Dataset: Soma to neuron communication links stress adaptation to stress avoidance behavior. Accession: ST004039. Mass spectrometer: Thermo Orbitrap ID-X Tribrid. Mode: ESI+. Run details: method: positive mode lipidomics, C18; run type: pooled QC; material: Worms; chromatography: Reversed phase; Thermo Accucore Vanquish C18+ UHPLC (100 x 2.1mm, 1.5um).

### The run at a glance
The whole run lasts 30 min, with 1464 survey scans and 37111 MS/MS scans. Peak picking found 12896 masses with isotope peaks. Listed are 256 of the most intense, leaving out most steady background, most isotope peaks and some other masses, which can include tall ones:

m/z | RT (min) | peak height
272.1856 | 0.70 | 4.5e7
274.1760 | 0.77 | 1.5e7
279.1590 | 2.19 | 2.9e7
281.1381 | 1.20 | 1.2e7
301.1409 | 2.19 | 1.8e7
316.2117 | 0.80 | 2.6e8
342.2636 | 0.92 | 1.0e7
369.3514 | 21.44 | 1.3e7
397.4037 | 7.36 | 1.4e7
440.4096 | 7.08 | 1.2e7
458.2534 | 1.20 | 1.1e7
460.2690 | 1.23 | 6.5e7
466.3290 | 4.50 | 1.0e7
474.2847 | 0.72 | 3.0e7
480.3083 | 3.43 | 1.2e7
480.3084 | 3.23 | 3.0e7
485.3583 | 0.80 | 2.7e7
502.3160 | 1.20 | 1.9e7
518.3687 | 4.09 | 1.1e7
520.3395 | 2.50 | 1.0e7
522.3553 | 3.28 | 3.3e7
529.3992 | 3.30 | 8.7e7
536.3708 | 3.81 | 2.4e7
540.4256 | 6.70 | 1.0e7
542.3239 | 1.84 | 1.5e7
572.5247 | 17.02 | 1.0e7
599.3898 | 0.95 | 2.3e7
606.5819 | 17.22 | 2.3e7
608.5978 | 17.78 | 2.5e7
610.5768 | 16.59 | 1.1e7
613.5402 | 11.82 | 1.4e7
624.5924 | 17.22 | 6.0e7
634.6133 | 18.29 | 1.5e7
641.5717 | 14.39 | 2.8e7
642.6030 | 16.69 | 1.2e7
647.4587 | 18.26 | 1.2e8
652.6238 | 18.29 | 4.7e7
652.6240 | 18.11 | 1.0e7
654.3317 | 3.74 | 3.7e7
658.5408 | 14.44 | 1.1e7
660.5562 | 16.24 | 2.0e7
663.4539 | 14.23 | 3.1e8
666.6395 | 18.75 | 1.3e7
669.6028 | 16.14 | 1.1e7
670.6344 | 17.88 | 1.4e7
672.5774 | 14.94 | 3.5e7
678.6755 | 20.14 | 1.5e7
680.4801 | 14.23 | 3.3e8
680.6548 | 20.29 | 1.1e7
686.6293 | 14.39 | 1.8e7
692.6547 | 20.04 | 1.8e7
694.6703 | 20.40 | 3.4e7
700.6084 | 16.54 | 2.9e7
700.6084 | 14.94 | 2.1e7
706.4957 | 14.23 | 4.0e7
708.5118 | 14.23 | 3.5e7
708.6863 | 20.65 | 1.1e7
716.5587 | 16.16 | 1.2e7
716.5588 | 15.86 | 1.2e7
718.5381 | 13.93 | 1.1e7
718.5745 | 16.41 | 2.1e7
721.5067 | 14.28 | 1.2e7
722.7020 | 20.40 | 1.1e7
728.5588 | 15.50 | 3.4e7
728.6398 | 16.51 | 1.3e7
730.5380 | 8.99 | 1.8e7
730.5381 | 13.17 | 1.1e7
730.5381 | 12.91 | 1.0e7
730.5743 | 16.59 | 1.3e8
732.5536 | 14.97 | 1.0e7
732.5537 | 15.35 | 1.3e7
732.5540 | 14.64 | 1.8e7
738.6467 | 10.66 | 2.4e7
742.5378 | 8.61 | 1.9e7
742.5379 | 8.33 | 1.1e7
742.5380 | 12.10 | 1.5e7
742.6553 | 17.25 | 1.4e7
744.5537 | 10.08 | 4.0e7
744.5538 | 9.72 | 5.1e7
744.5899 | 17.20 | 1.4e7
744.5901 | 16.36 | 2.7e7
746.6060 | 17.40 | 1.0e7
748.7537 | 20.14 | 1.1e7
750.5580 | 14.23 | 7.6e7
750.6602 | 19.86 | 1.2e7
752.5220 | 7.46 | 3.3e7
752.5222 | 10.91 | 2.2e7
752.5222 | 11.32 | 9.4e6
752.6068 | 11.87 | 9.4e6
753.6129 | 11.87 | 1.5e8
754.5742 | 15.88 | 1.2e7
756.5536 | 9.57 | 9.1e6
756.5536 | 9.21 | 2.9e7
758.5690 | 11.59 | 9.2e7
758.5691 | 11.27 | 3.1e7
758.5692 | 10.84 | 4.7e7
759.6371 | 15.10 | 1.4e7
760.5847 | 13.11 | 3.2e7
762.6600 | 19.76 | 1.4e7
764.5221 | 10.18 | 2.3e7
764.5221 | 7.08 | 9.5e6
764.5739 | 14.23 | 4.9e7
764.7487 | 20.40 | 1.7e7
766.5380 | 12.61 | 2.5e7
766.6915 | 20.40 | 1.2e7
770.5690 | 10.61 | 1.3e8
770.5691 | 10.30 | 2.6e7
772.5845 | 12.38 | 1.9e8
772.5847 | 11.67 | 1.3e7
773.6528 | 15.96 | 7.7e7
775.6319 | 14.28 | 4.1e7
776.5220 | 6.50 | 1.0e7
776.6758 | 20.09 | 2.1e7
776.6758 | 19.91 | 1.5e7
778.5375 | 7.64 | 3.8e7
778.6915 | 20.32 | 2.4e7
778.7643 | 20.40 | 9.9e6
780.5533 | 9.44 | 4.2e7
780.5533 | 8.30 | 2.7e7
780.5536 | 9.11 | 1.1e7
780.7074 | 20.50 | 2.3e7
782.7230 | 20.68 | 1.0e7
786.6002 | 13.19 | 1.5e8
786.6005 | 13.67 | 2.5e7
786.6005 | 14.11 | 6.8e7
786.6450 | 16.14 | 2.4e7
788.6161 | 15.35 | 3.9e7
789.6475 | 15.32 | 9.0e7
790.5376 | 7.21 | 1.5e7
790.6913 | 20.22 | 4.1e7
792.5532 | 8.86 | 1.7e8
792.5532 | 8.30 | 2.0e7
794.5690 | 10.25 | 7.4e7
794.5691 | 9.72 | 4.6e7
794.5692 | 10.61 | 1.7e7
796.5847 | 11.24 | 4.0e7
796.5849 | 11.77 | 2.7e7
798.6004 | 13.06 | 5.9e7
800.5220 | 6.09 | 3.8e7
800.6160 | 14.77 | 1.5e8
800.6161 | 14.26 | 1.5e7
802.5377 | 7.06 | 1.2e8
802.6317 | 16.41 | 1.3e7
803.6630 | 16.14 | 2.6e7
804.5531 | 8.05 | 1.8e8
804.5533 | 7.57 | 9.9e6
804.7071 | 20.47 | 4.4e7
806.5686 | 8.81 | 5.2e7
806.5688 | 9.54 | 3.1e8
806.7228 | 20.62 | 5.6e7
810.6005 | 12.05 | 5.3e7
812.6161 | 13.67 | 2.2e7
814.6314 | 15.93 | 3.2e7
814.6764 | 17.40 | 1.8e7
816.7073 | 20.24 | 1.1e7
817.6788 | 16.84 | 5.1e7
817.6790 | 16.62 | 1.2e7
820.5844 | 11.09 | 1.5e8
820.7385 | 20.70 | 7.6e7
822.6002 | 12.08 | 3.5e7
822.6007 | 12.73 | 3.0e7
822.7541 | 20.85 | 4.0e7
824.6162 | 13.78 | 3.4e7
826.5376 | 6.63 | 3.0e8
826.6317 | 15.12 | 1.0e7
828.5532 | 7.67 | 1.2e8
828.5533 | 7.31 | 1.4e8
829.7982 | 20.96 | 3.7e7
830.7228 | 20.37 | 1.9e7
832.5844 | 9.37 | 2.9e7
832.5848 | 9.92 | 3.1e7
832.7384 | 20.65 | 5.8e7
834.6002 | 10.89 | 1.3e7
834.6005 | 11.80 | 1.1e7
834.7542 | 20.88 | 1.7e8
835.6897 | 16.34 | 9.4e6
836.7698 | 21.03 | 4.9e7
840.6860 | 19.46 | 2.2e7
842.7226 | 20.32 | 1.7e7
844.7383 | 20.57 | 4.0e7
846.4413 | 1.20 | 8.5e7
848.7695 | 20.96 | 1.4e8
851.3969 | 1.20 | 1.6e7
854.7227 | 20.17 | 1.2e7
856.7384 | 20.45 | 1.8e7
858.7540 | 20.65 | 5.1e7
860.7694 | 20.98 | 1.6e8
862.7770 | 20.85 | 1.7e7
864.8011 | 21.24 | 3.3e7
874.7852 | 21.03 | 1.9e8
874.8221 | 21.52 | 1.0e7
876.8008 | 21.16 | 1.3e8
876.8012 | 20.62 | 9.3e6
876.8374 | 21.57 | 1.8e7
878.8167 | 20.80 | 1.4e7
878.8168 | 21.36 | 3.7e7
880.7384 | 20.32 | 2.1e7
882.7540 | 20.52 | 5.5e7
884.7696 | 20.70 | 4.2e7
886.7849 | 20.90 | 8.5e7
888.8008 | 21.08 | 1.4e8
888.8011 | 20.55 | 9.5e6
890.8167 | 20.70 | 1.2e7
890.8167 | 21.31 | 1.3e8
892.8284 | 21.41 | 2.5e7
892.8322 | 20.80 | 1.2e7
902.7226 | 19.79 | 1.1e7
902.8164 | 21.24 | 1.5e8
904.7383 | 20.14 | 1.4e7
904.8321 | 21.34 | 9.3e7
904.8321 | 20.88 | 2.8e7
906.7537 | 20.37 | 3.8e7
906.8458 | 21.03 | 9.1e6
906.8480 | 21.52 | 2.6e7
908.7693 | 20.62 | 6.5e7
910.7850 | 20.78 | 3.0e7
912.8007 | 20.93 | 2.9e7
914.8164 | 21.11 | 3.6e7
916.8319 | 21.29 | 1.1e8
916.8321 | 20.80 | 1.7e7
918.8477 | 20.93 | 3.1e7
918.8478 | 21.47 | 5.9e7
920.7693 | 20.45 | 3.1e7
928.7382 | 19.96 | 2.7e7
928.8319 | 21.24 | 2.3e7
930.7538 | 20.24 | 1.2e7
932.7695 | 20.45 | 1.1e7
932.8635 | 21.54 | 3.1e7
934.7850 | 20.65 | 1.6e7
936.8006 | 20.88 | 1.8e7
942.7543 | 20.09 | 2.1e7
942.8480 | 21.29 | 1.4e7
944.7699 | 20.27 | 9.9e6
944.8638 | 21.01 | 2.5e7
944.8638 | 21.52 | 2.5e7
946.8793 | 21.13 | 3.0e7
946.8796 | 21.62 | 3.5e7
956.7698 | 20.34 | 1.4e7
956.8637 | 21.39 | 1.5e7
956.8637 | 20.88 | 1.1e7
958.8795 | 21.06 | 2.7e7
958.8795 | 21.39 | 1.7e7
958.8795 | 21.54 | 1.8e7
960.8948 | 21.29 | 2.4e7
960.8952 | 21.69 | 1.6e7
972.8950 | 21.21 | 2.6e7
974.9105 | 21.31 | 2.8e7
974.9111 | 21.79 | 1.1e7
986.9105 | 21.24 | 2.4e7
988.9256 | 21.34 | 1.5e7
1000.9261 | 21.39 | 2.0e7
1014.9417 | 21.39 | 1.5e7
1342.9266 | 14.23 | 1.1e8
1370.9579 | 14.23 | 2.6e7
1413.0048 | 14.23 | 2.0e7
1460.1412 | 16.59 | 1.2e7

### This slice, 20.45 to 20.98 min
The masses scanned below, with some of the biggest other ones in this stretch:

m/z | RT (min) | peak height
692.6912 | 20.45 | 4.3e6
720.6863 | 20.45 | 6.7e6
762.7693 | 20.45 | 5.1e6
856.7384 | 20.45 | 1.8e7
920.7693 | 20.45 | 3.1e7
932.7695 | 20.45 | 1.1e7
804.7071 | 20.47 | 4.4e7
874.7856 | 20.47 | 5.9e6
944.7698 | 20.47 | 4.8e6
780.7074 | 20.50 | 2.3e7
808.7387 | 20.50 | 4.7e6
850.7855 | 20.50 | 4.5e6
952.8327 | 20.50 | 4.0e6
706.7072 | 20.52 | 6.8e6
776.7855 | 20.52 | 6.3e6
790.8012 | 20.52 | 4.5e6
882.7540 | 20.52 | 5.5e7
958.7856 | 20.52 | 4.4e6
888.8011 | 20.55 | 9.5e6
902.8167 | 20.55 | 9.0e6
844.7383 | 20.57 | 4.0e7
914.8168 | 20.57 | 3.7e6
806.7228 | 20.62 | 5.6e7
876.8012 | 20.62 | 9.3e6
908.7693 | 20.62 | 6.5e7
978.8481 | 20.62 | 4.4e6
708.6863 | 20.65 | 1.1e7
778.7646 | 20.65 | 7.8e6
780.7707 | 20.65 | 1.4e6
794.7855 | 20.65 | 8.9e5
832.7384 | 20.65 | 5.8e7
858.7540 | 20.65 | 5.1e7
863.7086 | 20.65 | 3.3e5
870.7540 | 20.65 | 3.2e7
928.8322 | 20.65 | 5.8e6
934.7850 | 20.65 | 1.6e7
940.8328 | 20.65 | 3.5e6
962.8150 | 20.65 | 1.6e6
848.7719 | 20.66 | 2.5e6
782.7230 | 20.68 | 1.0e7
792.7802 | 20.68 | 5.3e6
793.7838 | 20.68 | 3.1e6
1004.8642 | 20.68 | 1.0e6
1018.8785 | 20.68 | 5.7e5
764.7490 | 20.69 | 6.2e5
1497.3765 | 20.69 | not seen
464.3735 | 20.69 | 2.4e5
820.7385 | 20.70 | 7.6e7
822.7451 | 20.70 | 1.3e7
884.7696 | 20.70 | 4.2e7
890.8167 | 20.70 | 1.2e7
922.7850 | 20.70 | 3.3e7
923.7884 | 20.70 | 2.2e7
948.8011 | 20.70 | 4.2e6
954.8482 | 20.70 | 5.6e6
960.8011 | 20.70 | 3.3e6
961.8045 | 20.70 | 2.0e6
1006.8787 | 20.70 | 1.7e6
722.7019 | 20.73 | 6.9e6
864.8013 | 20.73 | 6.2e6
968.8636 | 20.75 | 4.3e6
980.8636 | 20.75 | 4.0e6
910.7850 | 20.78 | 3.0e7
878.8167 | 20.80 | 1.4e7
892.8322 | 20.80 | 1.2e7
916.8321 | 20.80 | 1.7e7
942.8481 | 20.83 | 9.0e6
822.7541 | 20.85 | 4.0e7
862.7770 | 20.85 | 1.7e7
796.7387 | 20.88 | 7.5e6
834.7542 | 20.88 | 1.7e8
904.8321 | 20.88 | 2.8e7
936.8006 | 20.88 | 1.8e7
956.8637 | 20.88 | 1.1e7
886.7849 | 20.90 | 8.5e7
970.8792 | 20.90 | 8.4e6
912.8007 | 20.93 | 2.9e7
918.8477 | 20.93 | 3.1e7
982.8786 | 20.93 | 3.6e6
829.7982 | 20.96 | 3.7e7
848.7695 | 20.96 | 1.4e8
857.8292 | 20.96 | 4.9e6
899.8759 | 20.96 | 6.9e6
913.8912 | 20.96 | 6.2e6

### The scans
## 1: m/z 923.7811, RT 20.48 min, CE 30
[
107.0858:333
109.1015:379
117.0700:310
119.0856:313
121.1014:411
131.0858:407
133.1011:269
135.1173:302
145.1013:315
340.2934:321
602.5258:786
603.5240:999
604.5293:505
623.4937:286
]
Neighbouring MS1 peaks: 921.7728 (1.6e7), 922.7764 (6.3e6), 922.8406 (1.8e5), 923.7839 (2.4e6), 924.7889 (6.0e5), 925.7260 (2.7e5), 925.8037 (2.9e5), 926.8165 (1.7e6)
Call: The ion is C58H103N2O6+. This ion alone may not settle the call.
Peaks:
107.0858: C8H11+
109.1015: C8H13+
117.0700: C9H9+
119.0856: C9H11+
121.1014: C9H13+
131.0858: C10H11+
133.1011: C10H13+
135.1173: C10H15+
145.1013: C11H13+
602.5258: C39H70O4+•
603.5240: C41H67N2O+
604.5293: C38H70NO4+

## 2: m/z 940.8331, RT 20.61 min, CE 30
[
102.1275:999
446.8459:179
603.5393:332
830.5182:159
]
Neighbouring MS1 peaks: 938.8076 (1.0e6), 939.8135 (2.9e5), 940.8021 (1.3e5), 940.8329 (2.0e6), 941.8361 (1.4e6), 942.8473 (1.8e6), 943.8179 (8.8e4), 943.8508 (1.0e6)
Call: Ion formula probably C60H110NO6+. Likely class: Glycerolipids.

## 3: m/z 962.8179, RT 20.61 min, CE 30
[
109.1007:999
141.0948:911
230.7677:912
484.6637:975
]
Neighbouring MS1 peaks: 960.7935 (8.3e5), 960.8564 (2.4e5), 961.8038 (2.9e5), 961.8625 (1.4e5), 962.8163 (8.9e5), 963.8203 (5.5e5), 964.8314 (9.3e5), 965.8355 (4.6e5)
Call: Ion formula probably C62H108NO6+.

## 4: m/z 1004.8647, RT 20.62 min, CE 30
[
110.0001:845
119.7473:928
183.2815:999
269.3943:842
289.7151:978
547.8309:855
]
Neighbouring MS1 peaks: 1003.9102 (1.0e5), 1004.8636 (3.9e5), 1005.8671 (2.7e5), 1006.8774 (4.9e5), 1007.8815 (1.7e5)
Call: Ion formula probably C65H114NO6+. A better scan would help confirm this. Much of the strong signal is not assigned to this ion.

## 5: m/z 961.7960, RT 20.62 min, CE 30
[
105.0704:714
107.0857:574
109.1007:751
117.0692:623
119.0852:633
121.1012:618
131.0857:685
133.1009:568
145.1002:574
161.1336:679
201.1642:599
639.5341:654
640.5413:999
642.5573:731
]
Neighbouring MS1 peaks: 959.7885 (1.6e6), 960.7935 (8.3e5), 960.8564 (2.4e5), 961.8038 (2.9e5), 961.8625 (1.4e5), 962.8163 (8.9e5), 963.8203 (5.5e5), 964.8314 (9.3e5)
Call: The ion is C61H105N2O6+. This ion alone may not settle the call.
Peaks:
105.0704: C8H9+
107.0857: C8H11+
109.1007: C8H13+
117.0692: C9H9+
119.0852: C9H11+
121.1012: C9H13+
131.0857: C10H11+
133.1009: C10H13+
145.1002: C11H13+
201.1642: C15H21+
639.5341: C42H71O4+
640.5413: C42H72O4+•
642.5573: C42H74O4+•

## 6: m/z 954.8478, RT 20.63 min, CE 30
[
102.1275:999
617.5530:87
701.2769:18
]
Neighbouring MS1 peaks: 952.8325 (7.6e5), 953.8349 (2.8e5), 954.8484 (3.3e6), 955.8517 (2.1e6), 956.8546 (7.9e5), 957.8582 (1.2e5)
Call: Ion formula probably C61H112NO6+. A better scan would help confirm this.

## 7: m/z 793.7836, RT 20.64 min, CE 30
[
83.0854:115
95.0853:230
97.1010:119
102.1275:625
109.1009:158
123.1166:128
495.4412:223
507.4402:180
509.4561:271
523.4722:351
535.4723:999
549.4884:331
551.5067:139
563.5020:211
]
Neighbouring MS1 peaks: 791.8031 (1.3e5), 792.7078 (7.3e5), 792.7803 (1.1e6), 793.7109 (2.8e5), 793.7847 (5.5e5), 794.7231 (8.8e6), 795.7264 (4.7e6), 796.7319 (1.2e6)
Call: Ion formula probably C51H102NO4+. The selected precursor is its M+1 isotope peak.

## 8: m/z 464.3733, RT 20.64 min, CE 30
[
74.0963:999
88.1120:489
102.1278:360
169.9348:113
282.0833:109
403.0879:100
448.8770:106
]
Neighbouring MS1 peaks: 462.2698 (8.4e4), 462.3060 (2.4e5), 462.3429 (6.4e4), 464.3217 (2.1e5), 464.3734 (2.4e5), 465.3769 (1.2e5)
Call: The ion is C28H50NO4+.
Peaks:
74.0963: C4H12N+
88.1120: C5H14N+
102.1278: C6H16N+

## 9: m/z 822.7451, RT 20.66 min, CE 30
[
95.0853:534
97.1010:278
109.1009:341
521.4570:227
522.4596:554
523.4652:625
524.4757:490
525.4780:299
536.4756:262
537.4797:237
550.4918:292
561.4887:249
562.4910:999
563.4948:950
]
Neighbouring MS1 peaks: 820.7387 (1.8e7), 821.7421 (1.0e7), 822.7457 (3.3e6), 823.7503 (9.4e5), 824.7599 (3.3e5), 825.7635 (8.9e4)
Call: Ion formula probably C51H98NO6+. The selected precursor is its M+2 isotope peak.

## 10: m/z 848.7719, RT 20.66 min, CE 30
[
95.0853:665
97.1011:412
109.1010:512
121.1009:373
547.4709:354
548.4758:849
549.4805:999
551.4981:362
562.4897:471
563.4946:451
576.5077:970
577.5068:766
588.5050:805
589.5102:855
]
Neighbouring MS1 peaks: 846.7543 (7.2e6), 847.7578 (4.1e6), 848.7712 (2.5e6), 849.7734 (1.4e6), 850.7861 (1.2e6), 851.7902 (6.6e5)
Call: Ion formula probably C53H102NO6+. A better scan would help confirm this.

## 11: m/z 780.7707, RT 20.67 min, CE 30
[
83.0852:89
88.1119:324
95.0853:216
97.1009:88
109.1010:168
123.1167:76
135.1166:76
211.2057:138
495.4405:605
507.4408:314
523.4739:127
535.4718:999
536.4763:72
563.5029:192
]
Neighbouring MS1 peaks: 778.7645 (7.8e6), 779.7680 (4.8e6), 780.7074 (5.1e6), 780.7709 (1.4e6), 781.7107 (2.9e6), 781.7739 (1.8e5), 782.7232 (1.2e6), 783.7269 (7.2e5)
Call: Low-mass fragments fit 135.1166 C10H15+, 123.1167 C9H15+, 109.1010 C8H13+, 97.1009 C7H13+, 95.0853 C7H11+, 88.1119 C5H14N+, 83.0852 C6H11+. No formula scored well. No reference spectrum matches. The spectrum may be mixed.

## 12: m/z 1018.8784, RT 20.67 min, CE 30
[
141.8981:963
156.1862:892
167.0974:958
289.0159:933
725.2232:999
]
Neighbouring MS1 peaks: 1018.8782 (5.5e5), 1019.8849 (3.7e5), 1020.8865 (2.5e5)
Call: Ion formula probably C66H116NO6+. A better scan would help confirm this. Much of the strong signal is not assigned to this ion.

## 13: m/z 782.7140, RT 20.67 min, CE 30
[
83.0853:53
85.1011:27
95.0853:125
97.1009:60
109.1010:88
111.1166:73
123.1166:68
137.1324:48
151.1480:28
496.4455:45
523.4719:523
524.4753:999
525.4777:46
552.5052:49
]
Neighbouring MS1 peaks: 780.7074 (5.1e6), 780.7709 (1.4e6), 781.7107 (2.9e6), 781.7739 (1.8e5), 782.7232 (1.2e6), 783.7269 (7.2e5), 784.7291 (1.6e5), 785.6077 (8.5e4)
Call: The ion is C48H94NO6+. The selected precursor is its M+2 isotope peak.

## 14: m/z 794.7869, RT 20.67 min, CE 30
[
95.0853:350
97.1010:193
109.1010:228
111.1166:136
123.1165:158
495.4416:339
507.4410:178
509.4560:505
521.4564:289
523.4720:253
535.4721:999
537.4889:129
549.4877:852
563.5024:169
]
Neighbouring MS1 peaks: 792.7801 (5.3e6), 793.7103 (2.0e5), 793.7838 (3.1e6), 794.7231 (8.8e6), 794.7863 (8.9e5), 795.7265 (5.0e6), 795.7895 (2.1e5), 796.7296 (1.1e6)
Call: Low-mass fragments fit 123.1165 C9H15+, 111.1166 C8H15+, 109.1010 C8H13+, 97.1010 C7H13+, 95.0853 C7H11+. No formula scored well. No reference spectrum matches. The spectrum may be mixed.

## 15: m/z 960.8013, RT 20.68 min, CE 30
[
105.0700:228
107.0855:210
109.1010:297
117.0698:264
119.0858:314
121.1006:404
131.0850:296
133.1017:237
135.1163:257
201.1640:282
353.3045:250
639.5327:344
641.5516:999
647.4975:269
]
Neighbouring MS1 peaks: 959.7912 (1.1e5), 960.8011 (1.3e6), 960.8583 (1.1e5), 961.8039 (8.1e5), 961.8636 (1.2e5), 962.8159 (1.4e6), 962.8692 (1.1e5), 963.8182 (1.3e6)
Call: The ion is C62H106NO6+. Likely class: Glycerolipids.
Peaks:
105.0700: C8H9+
107.0855: C8H11+
109.1010: C8H13+
117.0698: C9H9+
119.0858: C9H11+
121.1006: C9H13+
131.0850: C10H11+
133.1017: C10H13+
135.1163: C10H15+
201.1640: C15H21+
353.3045: C22H41O3+
639.5327: C42H71O4+
641.5516: C45H71NO+•

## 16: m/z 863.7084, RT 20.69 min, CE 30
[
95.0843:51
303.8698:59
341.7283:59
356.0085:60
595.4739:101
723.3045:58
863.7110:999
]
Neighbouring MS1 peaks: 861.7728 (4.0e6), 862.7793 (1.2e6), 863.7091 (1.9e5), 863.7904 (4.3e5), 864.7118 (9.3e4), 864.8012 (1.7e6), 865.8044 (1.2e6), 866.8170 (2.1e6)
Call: Ion formula probably C54H96NaO6+. This ion alone may not settle the call. The spectrum may be mixed.

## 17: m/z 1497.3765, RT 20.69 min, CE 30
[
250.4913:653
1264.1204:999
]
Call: Likely siloxane background ion. A better scan would help confirm this.

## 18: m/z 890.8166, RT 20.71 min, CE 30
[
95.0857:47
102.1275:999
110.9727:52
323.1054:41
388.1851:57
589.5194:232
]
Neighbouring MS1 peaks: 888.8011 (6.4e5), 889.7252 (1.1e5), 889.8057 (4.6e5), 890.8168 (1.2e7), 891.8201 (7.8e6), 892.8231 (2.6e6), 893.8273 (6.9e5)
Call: Ion formula probably C56H108NO6+.
Peaks:
95.0857: C7H11+
589.5194: C38H69O4+

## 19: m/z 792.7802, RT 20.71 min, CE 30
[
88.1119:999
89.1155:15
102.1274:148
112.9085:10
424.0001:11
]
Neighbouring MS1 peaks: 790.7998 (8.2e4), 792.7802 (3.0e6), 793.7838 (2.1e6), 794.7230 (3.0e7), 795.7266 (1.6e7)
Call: Ion formula probably C51H102NO4+. A better scan would help confirm this.

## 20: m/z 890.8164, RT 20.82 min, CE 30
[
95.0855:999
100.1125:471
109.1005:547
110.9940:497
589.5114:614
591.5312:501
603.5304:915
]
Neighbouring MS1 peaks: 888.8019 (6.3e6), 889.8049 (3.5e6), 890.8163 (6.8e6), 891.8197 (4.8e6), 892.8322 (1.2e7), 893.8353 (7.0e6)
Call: The ion is C56H108NO6+.
Peaks:
95.0855: C7H11+
109.1005: C8H13+

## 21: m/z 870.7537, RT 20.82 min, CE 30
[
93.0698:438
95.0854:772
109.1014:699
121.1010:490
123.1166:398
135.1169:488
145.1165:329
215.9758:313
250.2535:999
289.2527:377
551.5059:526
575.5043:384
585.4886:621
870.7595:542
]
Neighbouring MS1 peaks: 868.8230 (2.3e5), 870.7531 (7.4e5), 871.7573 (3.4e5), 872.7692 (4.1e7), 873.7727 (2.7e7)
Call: The ion is best explained as C55H100NO6+.
Peaks:
93.0698: C7H9+
95.0854: C7H11+
109.1014: C8H13+
121.1010: C9H13+
123.1166: C9H15+
135.1169: C10H15+
250.2535: C17H32N+
289.2527: C20H33O+
551.5059: C38H65NO+•
870.7595: precursor

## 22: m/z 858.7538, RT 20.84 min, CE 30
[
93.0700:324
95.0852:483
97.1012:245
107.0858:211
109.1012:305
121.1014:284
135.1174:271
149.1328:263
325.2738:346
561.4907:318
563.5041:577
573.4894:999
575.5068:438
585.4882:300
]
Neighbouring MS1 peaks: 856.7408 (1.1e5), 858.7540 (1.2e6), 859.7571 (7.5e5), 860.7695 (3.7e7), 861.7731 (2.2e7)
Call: Level 3: TG 51:4 | C54H96O6 | [M+NH4]+.
Peaks:
93.0700: C7H9+
95.0852: C7H11+
97.1012: C7H13+
107.0858: C8H11+
109.1012: C8H13+
121.1014: C9H13+
135.1174: C10H15+
149.1328: C11H17+
325.2738: C20H37O3+
563.5041: C36H67O4+
585.4882: C38H65O4+

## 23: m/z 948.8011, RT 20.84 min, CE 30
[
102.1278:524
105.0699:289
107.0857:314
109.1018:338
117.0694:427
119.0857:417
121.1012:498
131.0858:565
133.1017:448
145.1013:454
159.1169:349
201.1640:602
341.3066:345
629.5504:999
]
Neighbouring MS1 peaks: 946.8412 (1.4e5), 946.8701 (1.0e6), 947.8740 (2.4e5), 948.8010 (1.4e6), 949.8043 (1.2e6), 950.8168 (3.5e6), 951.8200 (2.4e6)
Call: The ion is C61H106NO6+. Likely class: Glycerolipids.
Peaks:
105.0699: C8H9+
107.0857: C8H11+
109.1018: C8H13+
117.0694: C9H9+
119.0857: C9H11+
121.1012: C9H13+
131.0858: C10H11+
133.1017: C10H13+
145.1013: C11H13+
159.1169: C12H15+
201.1640: C15H21+
341.3066: C24H39N+•
629.5504: C41H73O4+

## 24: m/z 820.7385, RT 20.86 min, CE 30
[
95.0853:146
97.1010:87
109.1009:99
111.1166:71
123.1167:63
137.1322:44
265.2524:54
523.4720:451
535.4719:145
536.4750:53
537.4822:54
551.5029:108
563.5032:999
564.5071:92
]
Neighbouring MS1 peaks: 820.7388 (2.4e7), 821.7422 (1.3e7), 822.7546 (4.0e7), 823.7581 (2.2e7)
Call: Ion formula probably C51H98NO6+.
Peaks:
95.0853: C7H11+
97.1010: C7H13+
109.1009: C8H13+
111.1166: C8H15+
123.1167: C9H15+
137.1322: C10H17+
265.2524: C18H33O+
523.4720: C33H63O4+
535.4719: C34H63O4+
551.5029: C35H67O4+
563.5032: C36H67O4+

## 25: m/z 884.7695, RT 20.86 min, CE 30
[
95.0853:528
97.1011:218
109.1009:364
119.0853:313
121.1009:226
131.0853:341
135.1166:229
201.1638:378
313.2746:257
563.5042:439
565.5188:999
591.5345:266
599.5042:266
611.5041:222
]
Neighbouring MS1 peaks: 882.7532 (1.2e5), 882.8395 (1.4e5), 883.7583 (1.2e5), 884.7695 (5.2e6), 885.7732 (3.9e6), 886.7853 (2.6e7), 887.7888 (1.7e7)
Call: The ion is C56H102NO6+. Likely class: Glycerolipids.
Peaks:
95.0853: C7H11+
97.1011: C7H13+
109.1009: C8H13+
119.0853: C9H11+
121.1009: C9H13+
131.0853: C10H11+
135.1166: C10H15+
201.1638: C15H21+
563.5042: C39H65NO+•
565.5188: C36H69O4+
591.5345: C38H71O4+
611.5041: C40H67O4+

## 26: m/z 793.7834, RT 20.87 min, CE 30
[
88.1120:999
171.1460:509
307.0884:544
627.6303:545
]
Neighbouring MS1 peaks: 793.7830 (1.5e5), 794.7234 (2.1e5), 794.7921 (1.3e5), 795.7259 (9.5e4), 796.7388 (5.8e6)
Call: Ion formula probably C51H102NO4+. The selected precursor is its M+1 isotope peak.

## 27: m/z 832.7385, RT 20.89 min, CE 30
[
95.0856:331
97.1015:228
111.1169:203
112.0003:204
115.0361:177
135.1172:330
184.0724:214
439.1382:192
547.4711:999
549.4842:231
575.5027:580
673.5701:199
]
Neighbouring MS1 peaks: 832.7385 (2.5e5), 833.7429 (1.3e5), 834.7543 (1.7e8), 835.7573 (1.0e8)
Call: Level 3: TG 49:3 | C52H94O6 | [M+NH4]+.
Peaks:
95.0856: C7H11+
97.1015: C7H13+
111.1169: C8H15+
135.1172: C10H15+
547.4711: C35H63O4+
575.5027: C37H67O4+

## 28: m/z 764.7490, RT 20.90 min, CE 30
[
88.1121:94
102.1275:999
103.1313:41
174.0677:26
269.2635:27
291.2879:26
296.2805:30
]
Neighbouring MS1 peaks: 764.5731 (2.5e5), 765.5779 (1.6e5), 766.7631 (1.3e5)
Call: Ion formula probably C49H98NO4+. A better scan would help confirm this.

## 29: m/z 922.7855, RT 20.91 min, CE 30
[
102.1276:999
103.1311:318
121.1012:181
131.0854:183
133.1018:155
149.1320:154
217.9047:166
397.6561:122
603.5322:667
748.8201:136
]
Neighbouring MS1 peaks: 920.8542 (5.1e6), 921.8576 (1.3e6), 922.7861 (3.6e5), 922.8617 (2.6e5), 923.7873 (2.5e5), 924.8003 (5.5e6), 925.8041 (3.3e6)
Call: Ion formula probably C59H104NO6+. Likely class: Glycerolipids.
Peaks:
121.1012: C9H13+
131.0854: C10H11+
133.1018: C10H13+
149.1320: C11H17+
603.5322: C39H71O4+

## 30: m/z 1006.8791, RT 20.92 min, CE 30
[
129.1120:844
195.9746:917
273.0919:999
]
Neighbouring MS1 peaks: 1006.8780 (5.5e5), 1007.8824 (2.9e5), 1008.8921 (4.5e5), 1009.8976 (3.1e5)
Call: Ion formula probably C65H116NO6+. A better scan would help confirm this. Much of the strong signal is not assigned to this ion.

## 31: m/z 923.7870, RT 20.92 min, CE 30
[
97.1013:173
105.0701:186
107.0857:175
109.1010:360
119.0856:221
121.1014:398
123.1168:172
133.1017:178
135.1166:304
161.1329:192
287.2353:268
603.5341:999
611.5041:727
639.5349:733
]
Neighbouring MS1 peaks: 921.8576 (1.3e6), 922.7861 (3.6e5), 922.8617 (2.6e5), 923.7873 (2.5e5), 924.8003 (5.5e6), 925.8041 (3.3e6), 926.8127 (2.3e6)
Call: Ion formula probably C59H104NO6+.

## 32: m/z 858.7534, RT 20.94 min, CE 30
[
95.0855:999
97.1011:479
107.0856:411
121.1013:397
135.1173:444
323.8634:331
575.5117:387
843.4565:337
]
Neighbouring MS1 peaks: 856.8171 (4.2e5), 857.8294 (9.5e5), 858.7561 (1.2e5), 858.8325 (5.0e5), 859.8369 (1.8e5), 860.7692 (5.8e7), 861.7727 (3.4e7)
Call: Ion formula probably C54H100NO6+. Likely class: Glycerolipids. The spectrum may be mixed.
Peaks:
95.0855: C7H11+
97.1011: C7H13+
107.0856: C8H11+
121.1013: C9H13+
135.1173: C10H15+

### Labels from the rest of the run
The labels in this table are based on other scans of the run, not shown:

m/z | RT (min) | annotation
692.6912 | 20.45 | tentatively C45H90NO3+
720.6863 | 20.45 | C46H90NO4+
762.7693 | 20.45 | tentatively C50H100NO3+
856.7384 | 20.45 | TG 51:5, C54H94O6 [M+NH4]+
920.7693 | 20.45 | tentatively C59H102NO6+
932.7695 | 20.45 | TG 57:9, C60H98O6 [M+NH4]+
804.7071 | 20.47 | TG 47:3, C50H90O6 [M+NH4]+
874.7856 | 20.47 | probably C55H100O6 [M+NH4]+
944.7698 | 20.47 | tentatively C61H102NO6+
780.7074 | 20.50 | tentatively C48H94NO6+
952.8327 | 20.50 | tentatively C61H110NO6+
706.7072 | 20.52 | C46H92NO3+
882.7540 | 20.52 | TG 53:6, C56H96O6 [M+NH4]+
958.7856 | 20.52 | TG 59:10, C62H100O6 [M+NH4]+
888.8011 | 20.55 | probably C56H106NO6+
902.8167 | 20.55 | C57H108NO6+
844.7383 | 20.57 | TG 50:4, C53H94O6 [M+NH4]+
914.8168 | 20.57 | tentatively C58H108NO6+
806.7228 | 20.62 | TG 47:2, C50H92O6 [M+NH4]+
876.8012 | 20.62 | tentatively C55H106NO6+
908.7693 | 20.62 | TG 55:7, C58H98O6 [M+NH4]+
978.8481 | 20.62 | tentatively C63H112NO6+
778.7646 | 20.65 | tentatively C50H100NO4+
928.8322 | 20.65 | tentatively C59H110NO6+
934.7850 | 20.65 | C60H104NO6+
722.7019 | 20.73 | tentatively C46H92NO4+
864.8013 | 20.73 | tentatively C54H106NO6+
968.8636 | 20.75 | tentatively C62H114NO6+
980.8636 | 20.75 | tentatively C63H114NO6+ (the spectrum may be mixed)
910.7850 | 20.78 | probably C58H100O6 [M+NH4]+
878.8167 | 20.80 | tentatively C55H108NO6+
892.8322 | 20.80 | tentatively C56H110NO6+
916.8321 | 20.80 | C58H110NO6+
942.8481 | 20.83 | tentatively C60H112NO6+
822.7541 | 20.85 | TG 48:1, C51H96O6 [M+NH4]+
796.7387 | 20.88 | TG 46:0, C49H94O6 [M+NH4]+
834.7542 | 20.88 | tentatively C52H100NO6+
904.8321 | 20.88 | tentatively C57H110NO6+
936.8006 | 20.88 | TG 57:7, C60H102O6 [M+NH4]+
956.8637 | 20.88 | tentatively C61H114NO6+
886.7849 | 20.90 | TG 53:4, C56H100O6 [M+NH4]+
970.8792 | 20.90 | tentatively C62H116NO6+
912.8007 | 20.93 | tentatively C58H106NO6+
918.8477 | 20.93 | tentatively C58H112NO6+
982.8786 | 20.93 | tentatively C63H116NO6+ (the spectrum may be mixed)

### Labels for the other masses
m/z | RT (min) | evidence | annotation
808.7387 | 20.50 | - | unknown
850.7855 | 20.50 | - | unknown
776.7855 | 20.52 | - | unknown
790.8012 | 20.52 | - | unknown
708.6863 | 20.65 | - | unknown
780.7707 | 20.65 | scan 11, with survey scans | probably an isotope peak of 778.7646
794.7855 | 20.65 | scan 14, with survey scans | probably an isotope peak of 792.7802
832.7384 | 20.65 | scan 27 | TG 49:3, C52H94O6 [M+NH4]+
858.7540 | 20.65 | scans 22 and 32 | TG 51:4, C54H96O6 [M+NH4]+
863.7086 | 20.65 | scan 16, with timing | probably [M+Na]+ of the molecule that gives 858.7540 (TG 51:4)
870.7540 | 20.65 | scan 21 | C55H100NO6+
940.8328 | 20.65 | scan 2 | tentatively C60H110NO6+
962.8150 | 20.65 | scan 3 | tentatively C62H108NO6+
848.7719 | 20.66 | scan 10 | tentatively C53H102NO6+
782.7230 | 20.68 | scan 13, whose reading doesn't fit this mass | unknown
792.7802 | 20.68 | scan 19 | tentatively C51H102NO4+
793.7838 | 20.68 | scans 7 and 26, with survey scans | probably an isotope peak of 792.7802
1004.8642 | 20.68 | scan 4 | tentatively C65H114NO6+ (the spectrum may be mixed)
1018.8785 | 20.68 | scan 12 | tentatively C66H116NO6+ (the spectrum may be mixed)
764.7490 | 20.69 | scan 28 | tentatively C49H98NO4+
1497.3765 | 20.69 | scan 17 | probably a siloxane background ion (not in the survey scan, so doubtful)
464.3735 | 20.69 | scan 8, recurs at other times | C28H50NO4+ (perhaps background, or a peak's tail)
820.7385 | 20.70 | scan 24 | tentatively C51H98NO6+
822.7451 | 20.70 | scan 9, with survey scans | probably an isotope peak of 820.7385
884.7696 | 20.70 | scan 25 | C56H102NO6+
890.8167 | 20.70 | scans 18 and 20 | tentatively C56H108NO6+
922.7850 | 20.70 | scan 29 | tentatively C59H104NO6+
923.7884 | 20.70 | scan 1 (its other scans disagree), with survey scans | probably an isotope peak of 922.7850, and not the ion that its scan alone suggests
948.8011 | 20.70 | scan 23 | C61H106NO6+
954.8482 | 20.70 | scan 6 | tentatively C61H112NO6+
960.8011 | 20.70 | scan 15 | C62H106NO6+
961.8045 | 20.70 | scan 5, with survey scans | probably an isotope peak of 960.8011, and not the ion that its scan alone suggests
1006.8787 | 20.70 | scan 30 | tentatively C65H116NO6+ (the spectrum may be mixed)
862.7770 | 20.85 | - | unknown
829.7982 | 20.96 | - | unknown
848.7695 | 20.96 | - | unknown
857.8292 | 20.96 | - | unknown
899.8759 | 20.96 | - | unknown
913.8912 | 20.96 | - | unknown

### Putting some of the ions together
- At 20.65 min, 2 masses probably come from one molecule, TG 51:4 (C54H96O6): 858.7540 [M+NH4]+ and 863.7086 [M+Na]+.